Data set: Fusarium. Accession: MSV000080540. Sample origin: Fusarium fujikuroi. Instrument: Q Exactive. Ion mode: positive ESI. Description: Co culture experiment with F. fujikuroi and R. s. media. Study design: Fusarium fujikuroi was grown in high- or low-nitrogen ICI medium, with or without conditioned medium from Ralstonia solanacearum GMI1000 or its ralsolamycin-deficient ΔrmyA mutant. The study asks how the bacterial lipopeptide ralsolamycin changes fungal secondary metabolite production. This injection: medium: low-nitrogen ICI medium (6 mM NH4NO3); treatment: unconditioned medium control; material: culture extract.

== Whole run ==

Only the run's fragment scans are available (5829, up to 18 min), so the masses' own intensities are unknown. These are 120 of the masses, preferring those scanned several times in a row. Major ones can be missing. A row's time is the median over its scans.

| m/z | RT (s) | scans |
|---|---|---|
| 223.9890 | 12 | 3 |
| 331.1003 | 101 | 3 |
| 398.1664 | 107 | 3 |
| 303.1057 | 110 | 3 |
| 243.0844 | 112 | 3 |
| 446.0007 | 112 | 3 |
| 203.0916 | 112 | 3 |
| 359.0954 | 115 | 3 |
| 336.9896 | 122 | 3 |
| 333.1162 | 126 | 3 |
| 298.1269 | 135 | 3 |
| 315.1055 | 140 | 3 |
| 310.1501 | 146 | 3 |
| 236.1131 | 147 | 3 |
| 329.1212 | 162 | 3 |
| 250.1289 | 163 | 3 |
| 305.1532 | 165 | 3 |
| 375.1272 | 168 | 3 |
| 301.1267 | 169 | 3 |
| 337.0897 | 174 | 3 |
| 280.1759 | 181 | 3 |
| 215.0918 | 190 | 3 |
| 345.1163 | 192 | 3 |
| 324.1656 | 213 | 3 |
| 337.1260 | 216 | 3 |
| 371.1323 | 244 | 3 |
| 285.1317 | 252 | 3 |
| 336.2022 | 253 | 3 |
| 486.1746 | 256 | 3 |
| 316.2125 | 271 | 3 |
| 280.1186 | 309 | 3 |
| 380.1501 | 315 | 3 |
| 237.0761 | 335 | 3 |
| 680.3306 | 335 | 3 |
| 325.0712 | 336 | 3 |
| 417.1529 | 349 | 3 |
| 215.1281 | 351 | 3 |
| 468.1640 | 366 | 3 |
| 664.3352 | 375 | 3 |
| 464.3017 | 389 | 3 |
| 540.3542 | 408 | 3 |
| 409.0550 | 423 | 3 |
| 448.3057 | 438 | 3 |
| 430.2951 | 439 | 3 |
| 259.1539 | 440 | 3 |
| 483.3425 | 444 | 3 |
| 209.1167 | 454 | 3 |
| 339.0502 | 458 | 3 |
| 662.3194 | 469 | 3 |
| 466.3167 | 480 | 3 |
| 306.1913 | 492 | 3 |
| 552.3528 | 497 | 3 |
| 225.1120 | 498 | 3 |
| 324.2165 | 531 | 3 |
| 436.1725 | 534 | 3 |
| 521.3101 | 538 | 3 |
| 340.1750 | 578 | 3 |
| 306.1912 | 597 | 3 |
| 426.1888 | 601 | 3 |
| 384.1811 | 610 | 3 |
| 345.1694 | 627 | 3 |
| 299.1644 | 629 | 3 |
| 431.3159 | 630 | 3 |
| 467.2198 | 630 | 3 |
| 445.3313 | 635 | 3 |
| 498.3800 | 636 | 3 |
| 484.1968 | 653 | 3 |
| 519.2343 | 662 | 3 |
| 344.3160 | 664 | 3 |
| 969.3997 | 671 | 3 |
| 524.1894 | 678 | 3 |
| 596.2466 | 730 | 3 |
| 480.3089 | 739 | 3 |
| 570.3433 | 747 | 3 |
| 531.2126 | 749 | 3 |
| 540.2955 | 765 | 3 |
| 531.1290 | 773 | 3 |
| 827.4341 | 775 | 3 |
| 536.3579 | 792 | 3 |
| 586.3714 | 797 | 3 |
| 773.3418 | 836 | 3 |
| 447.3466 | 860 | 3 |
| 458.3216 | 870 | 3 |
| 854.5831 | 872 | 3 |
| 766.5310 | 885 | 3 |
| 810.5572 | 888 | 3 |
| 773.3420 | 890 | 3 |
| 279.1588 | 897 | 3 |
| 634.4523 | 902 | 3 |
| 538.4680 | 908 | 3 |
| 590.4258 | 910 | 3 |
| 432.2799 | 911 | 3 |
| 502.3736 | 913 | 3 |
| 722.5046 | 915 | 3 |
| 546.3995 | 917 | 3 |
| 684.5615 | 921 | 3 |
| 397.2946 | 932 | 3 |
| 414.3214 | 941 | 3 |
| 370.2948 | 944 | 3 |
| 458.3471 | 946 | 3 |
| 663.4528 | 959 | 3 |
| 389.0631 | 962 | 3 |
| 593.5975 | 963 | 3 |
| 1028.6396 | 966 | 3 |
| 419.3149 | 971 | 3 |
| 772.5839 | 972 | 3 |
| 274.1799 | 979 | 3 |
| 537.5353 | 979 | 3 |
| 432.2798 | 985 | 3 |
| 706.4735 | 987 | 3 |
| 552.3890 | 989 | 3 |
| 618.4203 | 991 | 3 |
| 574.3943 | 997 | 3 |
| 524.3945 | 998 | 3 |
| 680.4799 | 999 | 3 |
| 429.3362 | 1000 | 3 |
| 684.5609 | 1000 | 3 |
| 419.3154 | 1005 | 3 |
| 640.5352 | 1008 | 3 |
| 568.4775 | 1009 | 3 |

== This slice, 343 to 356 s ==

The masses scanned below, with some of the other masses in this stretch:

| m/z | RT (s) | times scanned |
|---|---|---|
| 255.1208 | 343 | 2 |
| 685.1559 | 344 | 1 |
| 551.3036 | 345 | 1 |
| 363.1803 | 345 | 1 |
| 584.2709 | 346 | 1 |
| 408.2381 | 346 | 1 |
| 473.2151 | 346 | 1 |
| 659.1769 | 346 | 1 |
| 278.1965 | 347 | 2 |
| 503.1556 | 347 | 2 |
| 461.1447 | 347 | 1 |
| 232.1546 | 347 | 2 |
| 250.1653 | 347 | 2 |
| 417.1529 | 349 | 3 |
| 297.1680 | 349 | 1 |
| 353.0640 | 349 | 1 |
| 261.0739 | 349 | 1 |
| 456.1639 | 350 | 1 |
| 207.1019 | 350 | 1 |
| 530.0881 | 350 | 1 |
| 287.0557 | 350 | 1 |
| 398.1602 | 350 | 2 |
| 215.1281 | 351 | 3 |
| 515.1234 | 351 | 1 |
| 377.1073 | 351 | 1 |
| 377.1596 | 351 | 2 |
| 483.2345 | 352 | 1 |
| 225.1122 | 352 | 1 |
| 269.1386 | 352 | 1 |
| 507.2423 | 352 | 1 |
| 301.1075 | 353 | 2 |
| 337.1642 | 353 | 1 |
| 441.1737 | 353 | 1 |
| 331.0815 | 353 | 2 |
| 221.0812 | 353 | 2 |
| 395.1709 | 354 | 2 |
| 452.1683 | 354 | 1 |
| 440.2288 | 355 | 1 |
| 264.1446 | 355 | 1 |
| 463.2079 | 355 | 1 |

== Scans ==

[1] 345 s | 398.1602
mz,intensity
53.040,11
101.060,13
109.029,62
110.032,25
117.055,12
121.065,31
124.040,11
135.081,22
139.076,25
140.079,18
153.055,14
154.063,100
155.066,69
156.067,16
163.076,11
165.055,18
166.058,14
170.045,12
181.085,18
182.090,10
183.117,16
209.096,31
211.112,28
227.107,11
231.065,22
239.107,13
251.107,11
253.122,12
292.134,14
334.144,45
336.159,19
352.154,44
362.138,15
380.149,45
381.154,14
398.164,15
Likely formula C22H23NO6 ([M+H]+, ion C22H24NO6+).
Assigned peaks: 53.040 C4H5+ | 101.060 C5H9O2+ | 109.029 C6H5O2+ | 117.055 C5H9O3+ | 121.065 C8H9O+ | 124.040 C6H6NO2+ | 135.081 C9H11O+ | 139.076 C8H11O2+ | 153.055 C8H9O3+ | 154.063 C8H10O3+• | 163.076 C10H11O2+ | 165.055 C9H9O3+ | 170.045 C7H8NO4+ | 183.117 C14H15+ | 209.096 C15H13O+ | 211.112 C15H15O+ | 227.107 C15H15O2+ | 231.065 C13H11O4+ | 239.107 C16H15O2+ | 251.107 C17H15O2+ | 253.122 C17H17O2+ | 292.134 C19H18NO2+ | 334.144 C21H20NO3+ | 336.159 C21H22NO3+ | 352.154 C21H22NO4+ | 362.138 C22H20NO4+ | 380.149 C22H22NO5+ | 398.164 C22H24NO6+ precursor

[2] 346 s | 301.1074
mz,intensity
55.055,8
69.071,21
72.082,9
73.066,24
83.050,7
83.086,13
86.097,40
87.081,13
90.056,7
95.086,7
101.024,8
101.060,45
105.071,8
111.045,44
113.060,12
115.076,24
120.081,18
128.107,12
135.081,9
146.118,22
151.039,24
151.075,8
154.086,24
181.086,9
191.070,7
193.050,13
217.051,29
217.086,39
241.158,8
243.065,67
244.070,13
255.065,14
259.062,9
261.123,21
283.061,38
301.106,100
Precursor loses C3H6 to 259.062, C2H6O to 255.065. Small ions: 135.081 C9H11O+, 128.107 C7H14NO+, 120.081 C8H10N+, 115.076 C6H11O2+, 113.060 C6H9O2+, 111.045 C6H7O2+, 105.071 C8H9+, 101.060 C5H9O2+, 101.024 C4H5O3+, 95.086 C7H11+, 90.056 C3H8NO2+, 87.081 C5H11O+, 86.097 C5H12N+, 83.086 C6H11+, 83.050 C5H7O+, 73.066 C4H9O+, 72.082 C4H10N+.

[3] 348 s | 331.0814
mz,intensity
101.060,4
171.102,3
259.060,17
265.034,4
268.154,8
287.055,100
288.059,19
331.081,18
The ion is best explained as C17H15O7+.
Assigned peaks: 101.060 C5H9O2+ | 259.060 C14H11O5+ | 287.055 C15H11O6+ | 331.081 C17H15O7+ precursor

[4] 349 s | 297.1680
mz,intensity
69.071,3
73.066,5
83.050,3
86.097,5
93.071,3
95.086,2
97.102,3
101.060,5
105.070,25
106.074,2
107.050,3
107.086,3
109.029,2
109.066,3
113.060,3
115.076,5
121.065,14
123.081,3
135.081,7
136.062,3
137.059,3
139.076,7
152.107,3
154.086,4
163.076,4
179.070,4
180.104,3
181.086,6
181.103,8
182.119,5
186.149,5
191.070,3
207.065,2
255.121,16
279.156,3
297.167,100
Small ions: 135.081 C9H11O+, 115.076 C6H11O2+, 109.029 C6H5O2+, 107.086 C8H11+, 105.070 C8H9+, 101.060 C5H9O2+, 97.102 C7H13+, 95.086 C7H11+, 93.071 C7H9+, 86.097 C5H12N+, 83.050 C5H7O+, 73.066 C4H9O+, 69.071 C5H9+.

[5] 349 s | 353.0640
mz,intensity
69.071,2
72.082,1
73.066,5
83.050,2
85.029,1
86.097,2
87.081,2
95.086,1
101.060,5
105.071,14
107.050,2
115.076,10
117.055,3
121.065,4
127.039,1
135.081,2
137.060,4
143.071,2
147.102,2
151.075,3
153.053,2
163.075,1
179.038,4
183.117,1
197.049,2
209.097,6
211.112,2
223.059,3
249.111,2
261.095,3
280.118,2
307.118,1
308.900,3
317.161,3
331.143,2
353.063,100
Small ions: 143.071 C7H11O3+, 135.081 C9H11O+, 121.065 C8H9O+, 117.055 C5H9O3+, 115.076 C6H11O2+, 107.050 C7H7O+, 105.071 C8H9+, 101.060 C5H9O2+, 95.086 C7H11+, 87.081 C5H11O+, 86.097 C5H12N+, 85.029 C4H5O2+, 83.050 C5H7O+, 72.082 C4H10N+, 69.071 C5H9+.

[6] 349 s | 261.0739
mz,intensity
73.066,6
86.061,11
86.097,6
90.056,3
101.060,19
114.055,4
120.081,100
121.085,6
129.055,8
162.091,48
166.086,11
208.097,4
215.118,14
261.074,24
Small ions: 129.055 C6H9O3+, 101.060 C5H9O2+, 86.097 C5H12N+, 86.061 C4H8NO+, 73.066 C4H9O+.

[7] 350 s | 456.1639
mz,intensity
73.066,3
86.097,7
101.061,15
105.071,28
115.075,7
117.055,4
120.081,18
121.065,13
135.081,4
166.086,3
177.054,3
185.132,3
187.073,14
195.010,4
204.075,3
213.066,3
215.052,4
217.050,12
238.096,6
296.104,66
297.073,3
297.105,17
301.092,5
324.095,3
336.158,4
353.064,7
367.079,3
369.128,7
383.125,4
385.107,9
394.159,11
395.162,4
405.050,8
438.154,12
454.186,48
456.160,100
Precursor loses H2O to 438.154. Small ions: 121.065 C8H9O+, 120.081 C8H10N+, 117.055 C5H9O3+, 105.071 C8H9+, 101.061 C5H9O2+, 86.097 C5H12N+.

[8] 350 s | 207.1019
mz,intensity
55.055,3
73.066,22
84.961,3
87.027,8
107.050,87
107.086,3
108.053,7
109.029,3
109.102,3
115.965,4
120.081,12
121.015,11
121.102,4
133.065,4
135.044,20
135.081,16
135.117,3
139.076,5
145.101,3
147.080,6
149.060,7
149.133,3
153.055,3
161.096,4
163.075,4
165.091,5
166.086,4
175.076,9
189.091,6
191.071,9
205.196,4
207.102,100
The ion is best explained as C12H15O3+.
Assigned peaks: 73.066 C4H9O+ | 107.050 C7H7O+ | 121.102 C9H13+ | 133.065 C9H9O+ | 135.044 C8H7O2+ | 135.081 C9H11O+ | 139.076 C8H11O2+ | 147.080 C10H11O+ | 149.060 C9H9O2+ | 161.096 C11H13O+ | 163.075 C10H11O2+ | 165.091 C10H13O2+ | 175.076 C11H11O2+ | 189.091 C12H13O2+ | 191.071 C11H11O3+ | 207.102 C12H15O3+ precursor

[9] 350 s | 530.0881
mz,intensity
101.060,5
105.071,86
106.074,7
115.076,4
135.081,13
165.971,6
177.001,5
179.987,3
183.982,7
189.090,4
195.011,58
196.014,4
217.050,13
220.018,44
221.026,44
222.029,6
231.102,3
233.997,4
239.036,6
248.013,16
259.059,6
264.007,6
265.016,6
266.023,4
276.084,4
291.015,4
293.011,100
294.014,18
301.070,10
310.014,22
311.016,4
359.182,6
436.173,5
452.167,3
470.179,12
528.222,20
Small ions: 105.071 C8H9+, 101.060 C5H9O2+.

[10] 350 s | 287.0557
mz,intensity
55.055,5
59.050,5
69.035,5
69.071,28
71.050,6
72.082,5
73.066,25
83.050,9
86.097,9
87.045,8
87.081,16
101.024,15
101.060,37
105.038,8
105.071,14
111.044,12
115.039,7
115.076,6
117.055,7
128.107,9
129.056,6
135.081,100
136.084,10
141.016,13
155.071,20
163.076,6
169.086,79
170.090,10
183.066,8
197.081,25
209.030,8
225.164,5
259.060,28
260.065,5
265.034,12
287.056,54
Small ions: 129.056 C6H9O3+, 117.055 C5H9O3+, 115.039 C5H7O3+, 101.060 C5H9O2+, 101.024 C4H5O3+, 87.045 C4H7O2+, 86.097 C5H12N+, 83.050 C5H7O+, 73.066 C4H9O+.

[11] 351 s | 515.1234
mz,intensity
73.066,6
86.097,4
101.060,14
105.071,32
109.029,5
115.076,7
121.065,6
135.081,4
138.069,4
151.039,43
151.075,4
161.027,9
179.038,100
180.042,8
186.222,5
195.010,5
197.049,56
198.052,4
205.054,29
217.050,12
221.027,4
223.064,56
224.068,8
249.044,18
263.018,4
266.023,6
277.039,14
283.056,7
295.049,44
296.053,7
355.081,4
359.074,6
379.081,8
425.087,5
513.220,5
Small ions: 121.065 C8H9O+, 115.076 C6H11O2+, 105.071 C8H9+, 101.060 C5H9O2+, 73.066 C4H9O+.

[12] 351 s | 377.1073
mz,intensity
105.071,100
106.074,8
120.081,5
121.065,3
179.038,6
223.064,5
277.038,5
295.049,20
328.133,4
Small ions: 120.081 C8H10N+, 105.071 C8H9+.

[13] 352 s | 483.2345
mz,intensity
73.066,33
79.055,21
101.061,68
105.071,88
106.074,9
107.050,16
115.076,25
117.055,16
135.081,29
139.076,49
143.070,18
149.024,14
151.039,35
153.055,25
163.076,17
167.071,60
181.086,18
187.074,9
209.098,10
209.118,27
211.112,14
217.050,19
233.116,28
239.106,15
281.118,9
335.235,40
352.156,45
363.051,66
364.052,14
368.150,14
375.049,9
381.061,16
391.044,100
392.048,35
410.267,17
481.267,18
Small ions: 135.081 C9H11O+, 117.055 C5H9O3+, 115.076 C6H11O2+, 107.050 C7H7O+, 105.071 C8H9+, 101.061 C5H9O2+, 79.055 C6H7+.

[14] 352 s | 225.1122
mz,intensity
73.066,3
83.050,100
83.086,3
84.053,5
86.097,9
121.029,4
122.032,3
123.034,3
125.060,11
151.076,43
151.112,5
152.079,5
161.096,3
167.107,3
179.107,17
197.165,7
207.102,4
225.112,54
Likely formula C12H16O4 ([M+H]+, ion C12H17O4+).
Assigned peaks: 83.050 C5H7O+ | 125.060 C7H9O2+ | 151.076 C9H11O2+ | 151.112 C10H15O+ | 179.107 C11H15O2+ | 207.102 C12H15O3+ | 225.112 C12H17O4+ precursor

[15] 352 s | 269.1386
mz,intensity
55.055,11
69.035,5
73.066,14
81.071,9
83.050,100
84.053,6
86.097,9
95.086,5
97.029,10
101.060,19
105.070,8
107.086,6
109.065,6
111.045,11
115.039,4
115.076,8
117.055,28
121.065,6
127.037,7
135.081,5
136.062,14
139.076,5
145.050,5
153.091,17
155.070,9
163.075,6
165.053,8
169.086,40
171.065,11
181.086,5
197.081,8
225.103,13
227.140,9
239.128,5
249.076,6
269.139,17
Tentative composition C14H21O5+. Another ion of the same compound would help confirm this.
Assigned peaks: 55.055 C4H7+ | 69.035 C4H5O+ | 73.066 C4H9O+ | 81.071 C6H9+ | 83.050 C5H7O+ | 95.086 C7H11+ | 97.029 C5H5O2+ | 101.060 C5H9O2+ | 105.070 C8H9+ | 107.086 C8H11+ | 109.065 C7H9O+ | 111.045 C6H7O2+ | 115.039 C5H7O3+ | 115.076 C6H11O2+ | 117.055 C5H9O3+ | 121.065 C8H9O+ | 135.081 C9H11O+ | 139.076 C8H11O2+ | 145.050 C6H9O4+ | 153.091 C9H13O2+ | 155.070 C8H11O3+ | 163.075 C10H11O2+ | 169.086 C9H13O3+ | 171.065 C8H11O4+ | 181.086 C10H13O3+ | 197.081 C10H13O4+ | 239.128 C13H19O4+ | 269.139 C14H21O5+ precursor

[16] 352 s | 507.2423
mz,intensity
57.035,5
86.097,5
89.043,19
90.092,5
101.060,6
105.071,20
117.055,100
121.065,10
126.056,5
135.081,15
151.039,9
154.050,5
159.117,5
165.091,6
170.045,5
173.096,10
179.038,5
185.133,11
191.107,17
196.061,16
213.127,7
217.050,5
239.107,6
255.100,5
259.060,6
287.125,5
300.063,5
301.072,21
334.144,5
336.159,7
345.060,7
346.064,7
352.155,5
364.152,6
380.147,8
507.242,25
Small ions: 135.081 C9H11O+, 126.056 C6H8NO2+, 121.065 C8H9O+, 117.055 C5H9O3+, 105.071 C8H9+, 101.060 C5H9O2+.

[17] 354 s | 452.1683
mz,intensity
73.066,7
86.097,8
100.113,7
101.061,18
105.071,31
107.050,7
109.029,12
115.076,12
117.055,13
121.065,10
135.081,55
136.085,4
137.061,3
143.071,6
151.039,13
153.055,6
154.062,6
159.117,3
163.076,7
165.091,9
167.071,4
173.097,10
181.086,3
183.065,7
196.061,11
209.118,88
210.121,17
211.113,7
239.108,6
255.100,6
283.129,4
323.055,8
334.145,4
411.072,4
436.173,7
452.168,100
Tentative formulas, best first: C25H26NO7+, score 0.08. Small ions: 153.055 C8H9O3+, 143.071 C7H11O3+, 135.081 C9H11O+, 121.065 C8H9O+, 117.055 C5H9O3+, 115.076 C6H11O2+, 109.029 C6H5O2+, 107.050 C7H7O+, 105.071 C8H9+, 101.061 C5H9O2+, 100.113 C6H14N+, 86.097 C5H12N+, 73.066 C4H9O+.

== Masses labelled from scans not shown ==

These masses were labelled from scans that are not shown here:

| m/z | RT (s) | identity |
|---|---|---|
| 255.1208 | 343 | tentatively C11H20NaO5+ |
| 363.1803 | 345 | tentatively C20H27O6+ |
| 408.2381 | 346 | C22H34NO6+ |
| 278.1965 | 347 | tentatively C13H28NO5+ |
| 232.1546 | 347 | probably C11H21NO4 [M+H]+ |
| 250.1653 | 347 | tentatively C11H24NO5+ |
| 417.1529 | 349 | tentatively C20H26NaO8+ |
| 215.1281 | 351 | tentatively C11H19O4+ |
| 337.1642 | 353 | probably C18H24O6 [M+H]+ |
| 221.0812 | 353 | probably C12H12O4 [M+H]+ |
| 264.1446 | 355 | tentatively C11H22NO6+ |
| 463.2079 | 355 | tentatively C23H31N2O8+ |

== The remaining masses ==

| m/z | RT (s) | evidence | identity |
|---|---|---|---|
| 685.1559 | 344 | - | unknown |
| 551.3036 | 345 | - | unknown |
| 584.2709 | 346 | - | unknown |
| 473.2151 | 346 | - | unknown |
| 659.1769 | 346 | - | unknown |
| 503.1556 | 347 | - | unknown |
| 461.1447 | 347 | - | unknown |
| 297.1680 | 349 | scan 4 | unknown |
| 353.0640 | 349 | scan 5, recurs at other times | unknown (perhaps background, or a peak's tail) |
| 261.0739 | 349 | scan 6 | unknown |
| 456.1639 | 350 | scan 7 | unknown |
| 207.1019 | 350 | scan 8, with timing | probably [M+H-H2O]+ of the molecule that gives 225.1122 (C12H16O4) |
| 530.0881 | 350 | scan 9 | unknown |
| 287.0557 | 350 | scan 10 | unknown |
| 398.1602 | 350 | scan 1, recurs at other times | probably C22H23NO6 [M+H]+ (perhaps background, or a peak's tail) |
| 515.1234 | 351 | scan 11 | unknown |
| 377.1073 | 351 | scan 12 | unknown |
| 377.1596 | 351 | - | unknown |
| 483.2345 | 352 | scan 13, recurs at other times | unknown (perhaps background, or a peak's tail) |
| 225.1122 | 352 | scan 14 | probably C12H16O4 [M+H]+ |
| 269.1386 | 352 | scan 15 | tentatively C14H21O5+ |
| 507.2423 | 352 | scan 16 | unknown |
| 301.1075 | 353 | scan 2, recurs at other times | unknown (perhaps background, or a peak's tail) |
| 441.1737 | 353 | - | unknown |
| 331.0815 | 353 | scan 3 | C17H15O7+ |
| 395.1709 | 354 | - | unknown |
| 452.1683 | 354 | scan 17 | unknown |
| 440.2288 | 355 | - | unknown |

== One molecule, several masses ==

- At 352 s, 2 masses probably come from one molecule, C12H16O4: 225.1122 [M+H]+ and 207.1019 [M+H-H2O]+.